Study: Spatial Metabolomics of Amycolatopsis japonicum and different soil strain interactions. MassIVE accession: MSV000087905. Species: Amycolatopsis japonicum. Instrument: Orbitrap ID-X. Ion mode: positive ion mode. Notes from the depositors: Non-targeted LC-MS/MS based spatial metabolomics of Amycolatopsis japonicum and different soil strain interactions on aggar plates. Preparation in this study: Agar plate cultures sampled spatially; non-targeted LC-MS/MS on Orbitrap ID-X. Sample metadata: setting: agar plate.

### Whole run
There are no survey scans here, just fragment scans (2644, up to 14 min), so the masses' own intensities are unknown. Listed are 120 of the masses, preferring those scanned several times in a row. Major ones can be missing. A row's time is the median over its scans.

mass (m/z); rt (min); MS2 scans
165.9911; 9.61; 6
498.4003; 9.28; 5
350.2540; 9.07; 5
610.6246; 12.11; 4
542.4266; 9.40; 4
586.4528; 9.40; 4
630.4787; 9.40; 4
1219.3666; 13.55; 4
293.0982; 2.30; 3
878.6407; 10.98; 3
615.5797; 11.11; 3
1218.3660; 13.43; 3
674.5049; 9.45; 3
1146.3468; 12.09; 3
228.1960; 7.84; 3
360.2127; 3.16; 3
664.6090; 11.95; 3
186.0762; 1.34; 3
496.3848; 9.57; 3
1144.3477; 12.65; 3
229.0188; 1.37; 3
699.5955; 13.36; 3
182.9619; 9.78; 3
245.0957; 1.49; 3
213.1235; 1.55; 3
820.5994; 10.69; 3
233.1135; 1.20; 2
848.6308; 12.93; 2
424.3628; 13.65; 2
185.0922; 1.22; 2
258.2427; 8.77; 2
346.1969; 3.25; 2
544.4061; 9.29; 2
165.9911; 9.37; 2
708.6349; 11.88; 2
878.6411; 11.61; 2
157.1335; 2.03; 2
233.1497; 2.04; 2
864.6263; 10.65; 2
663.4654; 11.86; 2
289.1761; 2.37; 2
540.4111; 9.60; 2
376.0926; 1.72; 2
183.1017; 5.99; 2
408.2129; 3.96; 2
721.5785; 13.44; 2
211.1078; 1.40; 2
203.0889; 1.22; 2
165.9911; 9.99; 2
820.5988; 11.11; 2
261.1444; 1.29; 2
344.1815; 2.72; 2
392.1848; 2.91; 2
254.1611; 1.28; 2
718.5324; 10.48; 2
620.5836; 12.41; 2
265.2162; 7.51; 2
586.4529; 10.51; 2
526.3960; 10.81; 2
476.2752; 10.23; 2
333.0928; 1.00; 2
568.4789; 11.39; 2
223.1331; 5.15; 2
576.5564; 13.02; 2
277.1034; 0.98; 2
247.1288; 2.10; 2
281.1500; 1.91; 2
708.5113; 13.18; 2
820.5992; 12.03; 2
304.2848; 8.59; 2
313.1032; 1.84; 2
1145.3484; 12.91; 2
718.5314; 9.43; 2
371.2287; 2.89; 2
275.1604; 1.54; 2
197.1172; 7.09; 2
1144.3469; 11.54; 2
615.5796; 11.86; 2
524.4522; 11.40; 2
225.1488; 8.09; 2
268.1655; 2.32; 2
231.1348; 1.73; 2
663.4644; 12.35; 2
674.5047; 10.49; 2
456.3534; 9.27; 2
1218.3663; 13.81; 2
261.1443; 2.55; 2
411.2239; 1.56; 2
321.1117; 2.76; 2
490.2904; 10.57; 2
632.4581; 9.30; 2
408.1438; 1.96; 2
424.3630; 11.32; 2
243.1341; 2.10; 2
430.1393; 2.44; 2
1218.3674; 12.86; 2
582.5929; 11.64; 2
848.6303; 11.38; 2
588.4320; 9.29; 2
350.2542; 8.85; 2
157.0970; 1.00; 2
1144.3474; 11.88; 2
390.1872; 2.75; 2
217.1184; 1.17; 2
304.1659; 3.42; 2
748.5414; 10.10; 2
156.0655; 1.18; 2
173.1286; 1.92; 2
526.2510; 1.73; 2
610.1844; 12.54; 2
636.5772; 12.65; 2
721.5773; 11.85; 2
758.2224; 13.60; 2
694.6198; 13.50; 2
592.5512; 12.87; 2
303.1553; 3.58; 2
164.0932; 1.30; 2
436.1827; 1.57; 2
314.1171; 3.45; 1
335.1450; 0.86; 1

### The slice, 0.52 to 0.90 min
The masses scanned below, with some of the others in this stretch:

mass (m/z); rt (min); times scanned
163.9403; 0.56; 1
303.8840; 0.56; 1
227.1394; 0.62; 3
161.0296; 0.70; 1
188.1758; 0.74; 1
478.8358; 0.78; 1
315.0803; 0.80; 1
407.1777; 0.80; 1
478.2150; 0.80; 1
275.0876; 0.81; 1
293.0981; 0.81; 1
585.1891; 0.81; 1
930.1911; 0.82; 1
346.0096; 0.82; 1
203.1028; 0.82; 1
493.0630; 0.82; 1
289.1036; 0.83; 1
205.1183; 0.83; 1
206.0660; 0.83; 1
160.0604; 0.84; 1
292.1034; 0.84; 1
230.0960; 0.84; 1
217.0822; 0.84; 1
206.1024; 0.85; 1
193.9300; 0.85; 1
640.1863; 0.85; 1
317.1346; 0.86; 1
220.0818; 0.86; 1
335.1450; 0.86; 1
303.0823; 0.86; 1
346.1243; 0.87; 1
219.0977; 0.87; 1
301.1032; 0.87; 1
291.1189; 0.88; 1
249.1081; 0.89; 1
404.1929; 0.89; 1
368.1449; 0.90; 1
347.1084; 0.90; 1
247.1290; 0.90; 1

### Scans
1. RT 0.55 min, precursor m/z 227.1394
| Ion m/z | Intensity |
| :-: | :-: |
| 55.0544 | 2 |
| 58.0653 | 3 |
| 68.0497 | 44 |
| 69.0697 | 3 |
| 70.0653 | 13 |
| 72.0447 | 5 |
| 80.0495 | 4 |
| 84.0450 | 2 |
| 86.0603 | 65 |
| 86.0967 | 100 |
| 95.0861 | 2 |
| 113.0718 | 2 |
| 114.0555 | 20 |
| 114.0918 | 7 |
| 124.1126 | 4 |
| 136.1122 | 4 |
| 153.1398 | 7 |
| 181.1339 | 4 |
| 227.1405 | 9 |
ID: Level 3: C11H18N2O3 | [M+H]+ | cyclo(L-Leu-L-4-Hyp) or isomer | CC(C)CC1NC(=O)C2CC(O)CN2C1=O.
Fragment ions: 58.0653 C3H8N+ | 68.0497 C4H6N+ | 69.0697 C5H9+ | 70.0653 C4H8N+ | 72.0447 C3H6NO+ | 80.0495 C5H6N+ | 86.0603 C4H8NO+ | 86.0967 C5H12N+ | 114.0555 C5H8NO2+ | 114.0918 C6H12NO+ | 124.1126 C8H14N+ | 136.1122 C9H14N+ (C2H5NO3 lost) | 181.1339 C10H17N2O+ (CH2O2 lost) | 227.1405 C11H19N2O3+ precursor

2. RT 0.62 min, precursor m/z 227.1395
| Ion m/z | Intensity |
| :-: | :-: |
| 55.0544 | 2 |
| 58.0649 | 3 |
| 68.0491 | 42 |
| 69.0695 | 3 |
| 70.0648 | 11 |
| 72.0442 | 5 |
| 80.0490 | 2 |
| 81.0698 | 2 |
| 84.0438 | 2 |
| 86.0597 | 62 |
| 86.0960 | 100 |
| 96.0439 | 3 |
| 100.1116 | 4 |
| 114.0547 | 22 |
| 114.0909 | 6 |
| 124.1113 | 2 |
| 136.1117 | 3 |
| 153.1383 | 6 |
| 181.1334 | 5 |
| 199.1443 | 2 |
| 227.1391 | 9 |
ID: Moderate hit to cyclo(L-Leu-L-4-Hyp), CC(C)CC1NC(=O)C2CC(O)CN2C1=O; C11H18N2O3 as [M+H]+. The formula is firmer than the structure.
Fragment ions: 58.0649 C3H8N+ | 68.0491 C4H6N+ | 69.0695 C5H9+ | 70.0648 C4H8N+ | 72.0442 C3H6NO+ | 80.0490 C5H6N+ | 81.0698 C6H9+ | 86.0597 C4H8NO+ | 86.0960 C5H12N+ | 96.0439 C5H6NO+ | 114.0547 C5H8NO2+ | 114.0909 C6H12NO+ | 124.1113 C8H14N+ | 136.1117 C9H14N+ (C2H5NO3 lost) | 153.1383 C9H17N2+ (C2H2O3 lost) | 181.1334 C10H17N2O+ (CH2O2 lost) | 199.1443 C10H19N2O2+ (CO lost) | 227.1391 C11H19N2O3+ precursor

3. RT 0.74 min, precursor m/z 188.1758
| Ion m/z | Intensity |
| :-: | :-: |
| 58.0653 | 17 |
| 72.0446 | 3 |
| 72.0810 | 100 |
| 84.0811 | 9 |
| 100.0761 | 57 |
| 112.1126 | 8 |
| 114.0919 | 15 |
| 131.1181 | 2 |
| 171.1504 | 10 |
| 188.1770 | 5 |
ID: Putatively N1-Acetylspermidine (C9H21N3O, [M+H]+): CC(=O)NCCCNCCCCN.
Fragment ions: 58.0653 C3H8N+ | 72.0446 C3H6NO+ | 72.0810 C4H10N+ (piece *CCCCN) | 84.0811 C5H10N+ | 100.0761 C5H10NO+ (piece *CCCNC(C)=O) | 112.1126 C7H14N+ (C2H8N2O lost) | 114.0919 C6H12NO+ (C3H10N2 lost) | 131.1181 C6H15N2O+ (piece *CNCCCNC(C)=O) | 188.1770 C9H22N3O+ precursor

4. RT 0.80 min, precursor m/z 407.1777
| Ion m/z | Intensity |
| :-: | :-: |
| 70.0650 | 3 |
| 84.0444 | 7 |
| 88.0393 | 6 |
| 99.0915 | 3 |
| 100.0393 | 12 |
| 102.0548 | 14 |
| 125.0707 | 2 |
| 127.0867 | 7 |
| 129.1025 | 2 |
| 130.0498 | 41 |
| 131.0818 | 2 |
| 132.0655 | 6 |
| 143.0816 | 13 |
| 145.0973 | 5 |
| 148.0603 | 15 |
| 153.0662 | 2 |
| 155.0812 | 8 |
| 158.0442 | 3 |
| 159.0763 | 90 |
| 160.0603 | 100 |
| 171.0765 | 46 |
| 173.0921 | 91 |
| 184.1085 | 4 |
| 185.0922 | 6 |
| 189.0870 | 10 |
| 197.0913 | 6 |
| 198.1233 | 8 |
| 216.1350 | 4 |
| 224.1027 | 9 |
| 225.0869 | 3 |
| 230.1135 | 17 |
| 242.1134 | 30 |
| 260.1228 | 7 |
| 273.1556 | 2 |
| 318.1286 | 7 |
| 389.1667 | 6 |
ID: Ion C15H27N4O9+, likely [M+H]+ of C15H26N4O9; structure open.
Fragment ions: 84.0444 C4H6NO+ | 88.0393 C3H6NO2+ | 100.0393 C4H6NO2+ | 102.0548 C4H8NO2+ | 127.0867 C6H11N2O+ | 130.0498 C5H8NO3+ | 132.0655 C5H10NO3+ | 143.0816 C6H11N2O2+ | 145.0973 C6H13N2O2+ | 148.0603 C5H10NO4+ | 155.0812 C7H11N2O2+ | 159.0763 C6H11N2O3+ | 160.0603 C6H10NO4+ | 171.0765 C7H11N2O3+ | 173.0921 C7H13N2O3+ | 184.1085 C8H14N3O2+ | 185.0922 C8H13N2O3+ | 189.0870 C7H13N2O4+ | 197.0913 C9H13N2O3+ | 198.1233 C9H16N3O2+ | 224.1027 C10H14N3O3+ | 230.1135 C9H16N3O4+ | 242.1134 C10H16N3O4+ | 260.1228 C10H18N3O5+ | 318.1286 C12H20N3O7+ (C3H7NO2 lost) | 389.1667 C15H25N4O8+ (H2O lost)
Possible structures for C15H26N4O9 [M+H]+ (probability): 11% CNC(=O)CN(CCN(CCN(CC(=O)O)CC(=O)O)CC(=O)O)CC(=O)O | 89% none of these

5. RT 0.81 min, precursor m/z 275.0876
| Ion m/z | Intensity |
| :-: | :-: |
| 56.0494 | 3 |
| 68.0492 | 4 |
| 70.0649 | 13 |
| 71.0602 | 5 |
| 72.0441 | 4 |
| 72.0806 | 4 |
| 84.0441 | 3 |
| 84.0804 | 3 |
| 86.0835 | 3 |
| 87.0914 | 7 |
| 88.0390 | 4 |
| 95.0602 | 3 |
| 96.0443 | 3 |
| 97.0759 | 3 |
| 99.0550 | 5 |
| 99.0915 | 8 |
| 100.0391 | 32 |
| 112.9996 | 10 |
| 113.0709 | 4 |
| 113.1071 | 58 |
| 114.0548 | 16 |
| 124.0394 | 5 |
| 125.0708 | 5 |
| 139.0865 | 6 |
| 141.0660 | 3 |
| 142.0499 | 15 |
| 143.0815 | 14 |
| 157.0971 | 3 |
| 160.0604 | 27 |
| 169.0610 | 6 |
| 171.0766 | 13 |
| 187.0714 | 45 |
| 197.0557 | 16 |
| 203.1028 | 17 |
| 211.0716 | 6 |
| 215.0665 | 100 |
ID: Ion C10H15N2O7+, likely [M+H]+ of C10H14N2O7; structure open.
Fragment ions: 70.0649 C4H8N+ | 71.0602 C3H7N2+ | 72.0441 C3H6NO+ | 72.0806 C4H10N+ | 87.0914 C4H11N2+ | 99.0550 C4H7N2O+ | 99.0915 C5H11N2+ | 100.0391 C4H6NO2+ | 113.0709 C5H9N2O+ | 113.1071 C6H13N2+ | 114.0548 C5H8NO2+ | 124.0394 C6H6NO2+ | 125.0708 C6H9N2O+ | 139.0865 C7H11N2O+ | 142.0499 C6H8NO3+ | 143.0815 C6H11N2O2+ | 160.0604 C6H10NO4+ | 169.0610 C7H9N2O3+ | 171.0766 C7H11N2O3+ | 187.0714 C7H11N2O4+ (C3H4O3 lost) | 197.0557 C8H9N2O4+ (C2H6O3 lost) | 203.1028 C8H15N2O4+ (C2O3 lost) | 211.0716 C9H11N2O4+ (CH2O2 + H2O lost) | 215.0665 C8H11N2O5+ (C2H4O2 lost)
Possible structures (probability): 24% 2-[3-(carboxymethyl)-2-oxopiperazin-1-yl]butanedioic acid, O=C(O)CC1NCCN(C(CC(=O)O)C(=O)O)C1=O as [M+H]+ | 6% 2-(5-carboxy-7-oxo-1,4-diazepan-1-yl)butanedioic acid, O=C(O)CC(C(=O)O)N1CCNC(C(=O)O)CC1=O as [M+H]+ | 6% O=C(O)CC(C(=O)O)N1CCNC(=O)C1CC(=O)O as [M+H]+ (in silico) | 5% EDDS, O=C(O)CC(NCCNC(CC(=O)O)C(=O)O)C(=O)O as [M+H-H2O]+ | 59% none of these

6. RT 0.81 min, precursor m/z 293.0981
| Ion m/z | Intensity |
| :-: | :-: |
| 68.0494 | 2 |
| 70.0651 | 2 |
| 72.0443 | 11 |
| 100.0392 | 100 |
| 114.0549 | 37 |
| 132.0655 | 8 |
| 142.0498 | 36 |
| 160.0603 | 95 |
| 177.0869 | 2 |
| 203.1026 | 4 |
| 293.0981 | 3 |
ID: EDDS, C10H16N2O8, [M+H]+, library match (level 2). SMILES O=C(O)CC(NCCNC(CC(=O)O)C(=O)O)C(=O)O.
Fragment ions: 68.0494 C4H6N+ | 70.0651 C4H8N+ | 72.0443 C3H6NO+ | 100.0392 C4H6NO2+ | 114.0549 C5H8NO2+ | 132.0655 C5H10NO3+ | 142.0498 C6H8NO3+ | 160.0603 C6H10NO4+ (piece *CCNC(CC(=O)O)C(=O)O) | 177.0869 C6H13N2O4+ (piece *NCCNC(CC(=O)O)C(=O)O) | 203.1026 C8H15N2O4+ (C2H2O4 lost) | 293.0981 C10H17N2O8+ precursor

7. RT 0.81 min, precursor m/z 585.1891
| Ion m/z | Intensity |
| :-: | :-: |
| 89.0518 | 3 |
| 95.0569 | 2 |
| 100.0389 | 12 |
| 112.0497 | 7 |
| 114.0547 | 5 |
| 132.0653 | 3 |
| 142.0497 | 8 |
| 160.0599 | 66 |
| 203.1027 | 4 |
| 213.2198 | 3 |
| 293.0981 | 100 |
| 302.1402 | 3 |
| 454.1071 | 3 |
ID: Comes out with scan 6, and together they fit one molecule, C10H16N2O8, as [M+H]+ there and [2M+H]+ here. That would make the ion C20H33N4O16+.
Fragment ions: 100.0389 C4H6NO2+ | 112.0497 C4H6N3O+ | 114.0547 C5H8NO2+ | 142.0497 C6H8NO3+ | 160.0599 C6H10NO4+ | 203.1027 C8H15N2O4+ | 293.0981 C10H17N2O8+

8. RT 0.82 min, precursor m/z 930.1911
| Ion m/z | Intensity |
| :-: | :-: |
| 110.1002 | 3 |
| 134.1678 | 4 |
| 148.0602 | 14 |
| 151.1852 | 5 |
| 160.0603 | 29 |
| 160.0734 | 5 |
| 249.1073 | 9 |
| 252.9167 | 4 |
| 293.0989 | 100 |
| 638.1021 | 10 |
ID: Small ions: 160.0603 C6H10NO4+, 148.0602 C5H10NO4+.

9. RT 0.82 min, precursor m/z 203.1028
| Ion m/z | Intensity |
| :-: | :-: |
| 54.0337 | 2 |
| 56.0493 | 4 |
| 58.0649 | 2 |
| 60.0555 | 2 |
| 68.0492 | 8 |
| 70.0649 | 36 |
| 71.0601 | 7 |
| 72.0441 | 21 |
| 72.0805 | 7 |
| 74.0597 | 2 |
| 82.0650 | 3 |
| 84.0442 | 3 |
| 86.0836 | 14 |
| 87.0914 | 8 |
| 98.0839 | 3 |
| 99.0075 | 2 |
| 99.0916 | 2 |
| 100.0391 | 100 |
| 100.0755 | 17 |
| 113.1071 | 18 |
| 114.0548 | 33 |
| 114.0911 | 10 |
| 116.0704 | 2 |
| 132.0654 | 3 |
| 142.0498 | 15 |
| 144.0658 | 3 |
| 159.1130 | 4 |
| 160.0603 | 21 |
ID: The ion is C8H15N2O4+. Likely class: Carboxylic acids and derivatives.
Fragment ions: 68.0492 C4H6N+ | 70.0649 C4H8N+ | 71.0601 C3H7N2+ | 72.0441 C3H6NO+ | 72.0805 C4H10N+ | 87.0914 C4H11N2+ | 100.0391 C4H6NO2+ | 100.0755 C5H10NO+ | 113.1071 C6H13N2+ (C2H2O4 lost) | 114.0548 C5H8NO2+ (C3H7NO2 lost) | 114.0911 C6H12NO+ (C2H3NO3 lost) | 142.0498 C6H8NO3+ (C2H7NO lost) | 159.1130 C7H15N2O2+ (CO2 lost) | 160.0603 C6H10NO4+ (C2H5N lost)

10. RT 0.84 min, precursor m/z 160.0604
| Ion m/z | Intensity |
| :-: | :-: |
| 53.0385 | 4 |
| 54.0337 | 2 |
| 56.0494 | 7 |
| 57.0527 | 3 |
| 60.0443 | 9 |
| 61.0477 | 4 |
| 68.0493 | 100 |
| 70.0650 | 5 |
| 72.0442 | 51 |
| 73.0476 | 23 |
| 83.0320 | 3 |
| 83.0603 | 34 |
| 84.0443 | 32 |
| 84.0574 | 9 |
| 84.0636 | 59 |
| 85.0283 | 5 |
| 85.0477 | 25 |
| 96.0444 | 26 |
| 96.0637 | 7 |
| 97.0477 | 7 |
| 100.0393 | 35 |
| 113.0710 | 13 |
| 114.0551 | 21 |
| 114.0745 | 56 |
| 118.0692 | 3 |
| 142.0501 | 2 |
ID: The ion is C6H10NO4+.
Fragment ions: 53.0385 C4H5+ | 56.0494 C3H6N+ | 60.0443 C2H6NO+ | 68.0493 C4H6N+ (C2H4O4 lost) | 70.0650 C4H8N+ (C2H2O4 lost) | 72.0442 C3H6NO+ (C3H4O3 lost) | 84.0443 C4H6NO+ (C2H4O3 lost) | 85.0283 C4H5O2+ (C2H5NO2 lost) | 96.0444 C5H6NO+ (CH2O2 + H2O lost) | 100.0393 C4H6NO2+ (C2H4O2 lost) | 114.0551 C5H8NO2+ (CH2O2 lost)

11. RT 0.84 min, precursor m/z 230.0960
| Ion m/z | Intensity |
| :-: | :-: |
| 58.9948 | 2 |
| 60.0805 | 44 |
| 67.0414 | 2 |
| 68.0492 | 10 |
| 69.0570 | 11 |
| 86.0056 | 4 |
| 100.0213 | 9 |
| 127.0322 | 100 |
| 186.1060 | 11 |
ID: Level 2: Ergothioneine | C9H15N3O2S | [M+H]+ | C[N+](C)(C)C(Cc1c[nH]c(=S)[nH]1)C(=O)[O-].
Fragment ions: 60.0805 C3H10N+ protonated trimethylamine | 68.0492 C4H6N+ | 86.0056 C3H4NS+ | 100.0213 C4H6NS+ | 127.0322 C5H7N2S+ | 186.1060 C8H16N3S+ (CO2 lost)

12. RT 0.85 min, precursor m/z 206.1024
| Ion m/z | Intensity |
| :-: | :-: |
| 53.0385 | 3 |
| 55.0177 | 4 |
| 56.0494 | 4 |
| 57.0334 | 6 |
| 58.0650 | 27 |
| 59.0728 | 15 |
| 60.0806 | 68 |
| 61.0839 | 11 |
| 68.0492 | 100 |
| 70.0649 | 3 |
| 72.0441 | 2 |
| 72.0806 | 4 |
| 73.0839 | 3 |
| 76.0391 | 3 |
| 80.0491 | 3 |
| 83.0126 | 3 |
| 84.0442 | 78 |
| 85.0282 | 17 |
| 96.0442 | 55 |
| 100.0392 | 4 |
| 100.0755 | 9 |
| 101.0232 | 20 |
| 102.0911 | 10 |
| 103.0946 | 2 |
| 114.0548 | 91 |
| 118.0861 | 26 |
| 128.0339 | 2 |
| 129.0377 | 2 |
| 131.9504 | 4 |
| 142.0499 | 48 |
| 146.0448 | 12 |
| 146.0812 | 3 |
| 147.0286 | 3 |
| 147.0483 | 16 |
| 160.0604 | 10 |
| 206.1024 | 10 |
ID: The ion is C8H16NO5+.
Fragment ions: 57.0334 C3H5O+ | 58.0650 C3H8N+ | 60.0806 C3H10N+ | 68.0492 C4H6N+ | 84.0442 C4H6NO+ | 85.0282 C4H5O2+ | 96.0442 C5H6NO+ | 100.0755 C5H10NO+ | 101.0232 C4H5O3+ | 102.0911 C5H12NO+ | 114.0548 C5H8NO2+ (C3H8O3 lost) | 118.0861 C5H12NO2+ (C3H4O3 lost) | 142.0499 C6H8NO3+ | 146.0448 C5H8NO4+ (C3H8O lost) | 160.0604 C6H10NO4+ (C2H6O lost) | 206.1024 C8H16NO5+ precursor

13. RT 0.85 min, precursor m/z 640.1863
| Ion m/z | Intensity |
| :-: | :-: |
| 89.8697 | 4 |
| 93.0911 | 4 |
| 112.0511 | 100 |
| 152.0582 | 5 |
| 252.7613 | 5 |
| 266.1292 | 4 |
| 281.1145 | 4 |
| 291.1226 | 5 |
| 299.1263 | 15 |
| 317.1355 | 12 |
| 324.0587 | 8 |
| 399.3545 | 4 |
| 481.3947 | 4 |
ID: Ion C22H35N5O15P+, likely [M+H]+ of C22H34N5O15P; structure open.
Fragment ions: 281.1145 C11H22O6P+ | 317.1355 C11H26O8P+ | 324.0587 C9H15N3O8P+
Possible structures for C22H34N5O15P [M+H]+ (probability): 48% CMP-pseudaminic acid, CC(=O)NC(C(C)O)C1OC(OP(=O)(O)OCC2OC(n3ccc(N)nc3=O)C(O)C2O)(C(=O)O)CC(O)C1NC(C)=O | 5% CC(=O)NC(C(C)O)C1OC(OC2C(O)C(COP(=O)(O)O)OC2n2ccc(N)nc2=O)(C(=O)O)CC(O)C1NC(C)=O | 3% CC(=O)NC(C(C)O)C1OC(OC2C(COP(=O)(O)O)OC(n3ccc(N)nc3=O)C2O)(C(=O)O)CC(O)C1NC(C)=O | 44% none of these

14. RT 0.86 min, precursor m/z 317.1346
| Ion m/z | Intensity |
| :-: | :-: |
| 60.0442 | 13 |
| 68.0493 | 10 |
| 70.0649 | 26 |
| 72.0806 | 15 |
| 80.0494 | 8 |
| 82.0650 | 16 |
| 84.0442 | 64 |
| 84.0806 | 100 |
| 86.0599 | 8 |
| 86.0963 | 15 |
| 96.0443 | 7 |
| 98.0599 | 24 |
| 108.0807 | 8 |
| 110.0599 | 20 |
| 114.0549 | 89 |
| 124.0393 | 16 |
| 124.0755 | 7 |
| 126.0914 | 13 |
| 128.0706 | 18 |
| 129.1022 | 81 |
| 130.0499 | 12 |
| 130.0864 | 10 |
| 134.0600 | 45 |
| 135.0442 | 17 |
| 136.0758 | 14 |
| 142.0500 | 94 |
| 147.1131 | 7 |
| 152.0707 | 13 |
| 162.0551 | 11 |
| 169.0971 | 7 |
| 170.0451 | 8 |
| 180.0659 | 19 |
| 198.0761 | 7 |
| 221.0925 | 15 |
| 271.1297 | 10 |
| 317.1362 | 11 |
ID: Ion C13H21N2O7+, likely [M+H]+ of C13H20N2O7; structure open.
Fragment ions: 60.0442 C2H6NO+ | 68.0493 C4H6N+ | 70.0649 C4H8N+ | 72.0806 C4H10N+ | 80.0494 C5H6N+ | 82.0650 C5H8N+ | 84.0442 C4H6NO+ | 84.0806 C5H10N+ | 86.0599 C4H8NO+ | 86.0963 C5H12N+ | 96.0443 C5H6NO+ | 98.0599 C5H8NO+ | 108.0807 C7H10N+ | 110.0599 C6H8NO+ | 114.0549 C5H8NO2+ | 124.0393 C6H6NO2+ | 124.0755 C7H10NO+ | 126.0914 C7H12NO+ | 128.0706 C6H10NO2+ | 129.1022 C6H13N2O+ | 130.0499 C5H8NO3+ | 130.0864 C6H12NO2+ | 134.0600 C8H8NO+ | 135.0442 C8H7O2+ | 136.0758 C8H10NO+ | 142.0500 C6H8NO3+ | 147.1131 C6H15N2O2+ | 152.0707 C8H10NO2+ | 162.0551 C9H8NO2+ | 169.0971 C8H13N2O2+ | 170.0451 C7H8NO4+ | 180.0659 C9H10NO3+ | 198.0761 C9H12NO4+ | 221.0925 C11H13N2O3+ | 317.1362 C13H21N2O7+ precursor

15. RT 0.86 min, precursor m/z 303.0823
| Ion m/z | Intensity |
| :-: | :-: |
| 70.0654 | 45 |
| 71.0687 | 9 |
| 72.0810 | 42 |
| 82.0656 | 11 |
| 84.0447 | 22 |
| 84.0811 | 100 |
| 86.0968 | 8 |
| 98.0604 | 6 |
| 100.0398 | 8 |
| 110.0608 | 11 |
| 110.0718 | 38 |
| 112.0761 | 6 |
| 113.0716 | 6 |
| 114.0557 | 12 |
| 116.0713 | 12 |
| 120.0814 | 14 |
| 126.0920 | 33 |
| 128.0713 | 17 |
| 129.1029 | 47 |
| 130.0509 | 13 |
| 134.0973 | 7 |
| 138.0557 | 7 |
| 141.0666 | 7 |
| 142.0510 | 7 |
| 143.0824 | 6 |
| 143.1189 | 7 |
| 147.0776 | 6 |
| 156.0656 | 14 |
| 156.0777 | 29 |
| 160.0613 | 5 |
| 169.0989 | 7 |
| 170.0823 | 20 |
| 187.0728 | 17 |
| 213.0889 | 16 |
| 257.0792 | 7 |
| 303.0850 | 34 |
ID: Small ions: 160.0613 C7H6N5+, 156.0656 C7H10NO3+, 98.0604 C5H8NO+, 86.0968 C5H12N+, 84.0811 C5H10N+, 84.0447 C4H6NO+, 82.0656 C5H8N+, 72.0810 C4H10N+, 70.0654 C4H8N+.

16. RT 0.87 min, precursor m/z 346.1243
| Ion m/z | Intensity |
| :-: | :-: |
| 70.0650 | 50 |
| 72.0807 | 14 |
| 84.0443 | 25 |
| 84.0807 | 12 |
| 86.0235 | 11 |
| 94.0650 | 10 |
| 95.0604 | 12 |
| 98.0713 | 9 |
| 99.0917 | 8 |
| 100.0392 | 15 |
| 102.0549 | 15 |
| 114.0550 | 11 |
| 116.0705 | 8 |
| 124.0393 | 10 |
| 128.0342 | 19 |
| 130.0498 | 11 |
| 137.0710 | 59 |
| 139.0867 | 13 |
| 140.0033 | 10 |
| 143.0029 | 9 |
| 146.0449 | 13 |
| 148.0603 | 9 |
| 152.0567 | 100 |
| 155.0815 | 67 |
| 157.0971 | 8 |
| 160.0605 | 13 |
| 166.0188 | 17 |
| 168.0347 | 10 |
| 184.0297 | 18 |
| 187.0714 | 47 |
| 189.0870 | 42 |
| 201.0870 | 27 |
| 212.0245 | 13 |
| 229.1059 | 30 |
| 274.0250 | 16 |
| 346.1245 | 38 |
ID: Ion C13H20N3O8+, likely [M+H]+ of C13H19N3O8; structure open. This scan alone may not settle the call.
Fragment ions: 70.0650 C4H8N+ | 72.0807 C4H10N+ | 84.0443 C4H6NO+ | 84.0807 C5H10N+ | 86.0235 C3H4NO2+ | 94.0650 C6H8N+ | 95.0604 C5H7N2+ | 98.0713 C4H8N3+ | 99.0917 C5H11N2+ | 100.0392 C4H6NO2+ | 102.0549 C4H8NO2+ | 114.0550 C5H8NO2+ | 116.0705 C5H10NO2+ | 124.0393 C6H6NO2+ | 128.0342 C5H6NO3+ | 130.0498 C5H8NO3+ | 137.0710 C7H9N2O+ | 139.0867 C7H11N2O+ | 146.0449 C5H8NO4+ | 148.0603 C5H10NO4+ | 155.0815 C7H11N2O2+ | 157.0971 C7H13N2O2+ | 160.0605 C6H10NO4+ | 187.0714 C7H11N2O4+ | 189.0870 C7H13N2O4+ | 201.0870 C8H13N2O4+ | 229.1059 C11H17O5+ | 346.1245 C13H20N3O8+ precursor

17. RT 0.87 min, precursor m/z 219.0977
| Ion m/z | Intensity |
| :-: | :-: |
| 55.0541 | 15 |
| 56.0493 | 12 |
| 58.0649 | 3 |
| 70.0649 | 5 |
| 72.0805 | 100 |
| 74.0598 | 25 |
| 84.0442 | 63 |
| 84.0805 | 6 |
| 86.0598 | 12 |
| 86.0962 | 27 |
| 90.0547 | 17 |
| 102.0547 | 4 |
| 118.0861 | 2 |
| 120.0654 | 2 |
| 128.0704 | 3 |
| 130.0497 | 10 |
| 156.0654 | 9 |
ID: Ion C8H15N2O5+, likely [M+H]+ of C8H14N2O5; structure open.
Fragment ions: 55.0541 C4H7+ | 56.0493 C3H6N+ | 70.0649 C4H8N+ | 72.0805 C4H10N+ | 74.0598 C3H8NO+ | 84.0442 C4H6NO+ | 84.0805 C5H10N+ | 86.0598 C4H8NO+ | 86.0962 C5H12N+ | 90.0547 C3H8NO2+ | 130.0497 C5H8NO3+ (C3H7NO2 lost) | 156.0654 C7H10NO3+ (CH5NO2 lost)

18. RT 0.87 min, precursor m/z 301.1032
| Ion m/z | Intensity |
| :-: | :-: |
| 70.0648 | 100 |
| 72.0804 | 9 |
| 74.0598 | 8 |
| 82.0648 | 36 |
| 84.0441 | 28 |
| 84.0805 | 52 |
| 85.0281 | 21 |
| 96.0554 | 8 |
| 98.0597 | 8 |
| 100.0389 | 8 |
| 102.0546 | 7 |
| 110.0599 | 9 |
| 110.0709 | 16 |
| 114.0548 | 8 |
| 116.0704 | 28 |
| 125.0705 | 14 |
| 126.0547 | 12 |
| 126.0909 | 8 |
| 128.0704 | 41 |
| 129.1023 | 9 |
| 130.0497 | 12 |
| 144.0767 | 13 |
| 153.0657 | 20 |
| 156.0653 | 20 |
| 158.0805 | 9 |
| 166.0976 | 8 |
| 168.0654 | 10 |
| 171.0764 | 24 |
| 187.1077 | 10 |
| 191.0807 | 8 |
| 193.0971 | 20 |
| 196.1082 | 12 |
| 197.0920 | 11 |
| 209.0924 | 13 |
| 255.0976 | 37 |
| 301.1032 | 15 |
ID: The ion is C12H17N2O7+.
Fragment ions: 70.0648 C4H8N+ | 72.0804 C4H10N+ | 74.0598 C3H8NO+ | 82.0648 C5H8N+ | 84.0441 C4H6NO+ | 84.0805 C5H10N+ | 85.0281 C4H5O2+ | 98.0597 C5H8NO+ | 100.0389 C4H6NO2+ | 102.0546 C4H8NO2+ | 110.0599 C6H8NO+ | 114.0548 C5H8NO2+ | 116.0704 C5H10NO2+ | 125.0705 C6H9N2O+ | 126.0547 C6H8NO2+ | 126.0909 C7H12NO+ | 128.0704 C6H10NO2+ | 129.1023 C6H13N2O+ | 130.0497 C5H8NO3+ | 153.0657 C7H9N2O2+ | 156.0653 C7H10NO3+ | 158.0805 C7H12NO3+ | 168.0654 C8H10NO3+ | 171.0764 C7H11N2O3+ | 187.1077 C8H15N2O3+ | 191.0807 C10H11N2O2+ | 193.0971 C10H13N2O2+ | 196.1082 C11H16O3+• | 197.0920 C9H13N2O3+ | 209.0924 C10H13N2O3+ (C2H4O4 lost) | 255.0976 C11H15N2O5+ (CH2O2 lost) | 301.1032 C12H17N2O7+ precursor
Possible structures for C12H16N2O7 [M+H]+ (probability): 19% O=C(O)CCC(NC(=O)C1=NC(C(=O)O)CCC1)C(=O)O (in silico) | 81% none of these

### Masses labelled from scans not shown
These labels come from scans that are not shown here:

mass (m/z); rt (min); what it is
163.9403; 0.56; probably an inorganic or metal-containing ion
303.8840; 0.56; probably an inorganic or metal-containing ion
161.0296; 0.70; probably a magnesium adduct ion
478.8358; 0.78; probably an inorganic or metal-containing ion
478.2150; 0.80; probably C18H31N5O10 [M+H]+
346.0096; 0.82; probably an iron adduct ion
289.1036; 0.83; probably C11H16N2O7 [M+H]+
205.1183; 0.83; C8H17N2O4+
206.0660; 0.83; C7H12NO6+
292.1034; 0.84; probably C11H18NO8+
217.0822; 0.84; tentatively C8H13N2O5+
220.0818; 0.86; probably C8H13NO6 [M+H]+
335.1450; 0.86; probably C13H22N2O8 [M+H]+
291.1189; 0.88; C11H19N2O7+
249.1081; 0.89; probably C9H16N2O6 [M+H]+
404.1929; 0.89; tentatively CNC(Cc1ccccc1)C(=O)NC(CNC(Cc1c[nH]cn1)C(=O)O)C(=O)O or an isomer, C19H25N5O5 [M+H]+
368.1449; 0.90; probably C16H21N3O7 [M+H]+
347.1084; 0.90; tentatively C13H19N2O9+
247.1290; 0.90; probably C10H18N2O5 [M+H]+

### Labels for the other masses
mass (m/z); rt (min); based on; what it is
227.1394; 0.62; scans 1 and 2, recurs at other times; tentatively cyclo(L-Leu-L-4-Hyp) or an isomer, C11H18N2O3 [M+H]+ (perhaps background, or a peak's tail)
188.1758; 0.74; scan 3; putatively N1-Acetylspermidine, C9H21N3O [M+H]+
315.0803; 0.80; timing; probably [M+Na]+ of the molecule that gives 293.0981 (putatively EDDS)
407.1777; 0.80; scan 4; probably C15H26N4O9 [M+H]+
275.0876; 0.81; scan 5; probably C10H14N2O7 [M+H]+
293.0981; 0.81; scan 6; putatively EDDS, C10H16N2O8 [M+H]+
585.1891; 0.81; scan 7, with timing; probably [2M+H]+ of the molecule that gives 293.0981 (putatively EDDS)
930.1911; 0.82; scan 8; no label
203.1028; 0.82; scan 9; C8H15N2O4+
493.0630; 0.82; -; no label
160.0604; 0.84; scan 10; C6H10NO4+
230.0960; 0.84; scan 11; putatively Ergothioneine, C9H15N3O2S [M+H]+
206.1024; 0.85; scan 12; C8H16NO5+
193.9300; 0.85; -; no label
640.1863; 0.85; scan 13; probably C22H34N5O15P [M+H]+
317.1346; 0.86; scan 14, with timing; probably [M+H-H2O]+ of the molecule that gives 335.1450 (C13H22N2O8)
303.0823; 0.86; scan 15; no label
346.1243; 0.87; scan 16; probably C13H19N3O8 [M+H]+
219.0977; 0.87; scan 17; probably C8H14N2O5 [M+H]+
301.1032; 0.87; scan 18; C12H17N2O7+

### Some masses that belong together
- At 0.81 min, 3 masses probably come from one molecule, putatively EDDS (C10H16N2O8): 293.0981 [M+H]+, 315.0803 [M+Na]+ and 585.1891 [2M+H]+.
- At 0.86 min, 2 masses probably come from one molecule, C13H22N2O8: 335.1450 [M+H]+ and 317.1346 [M+H-H2O]+.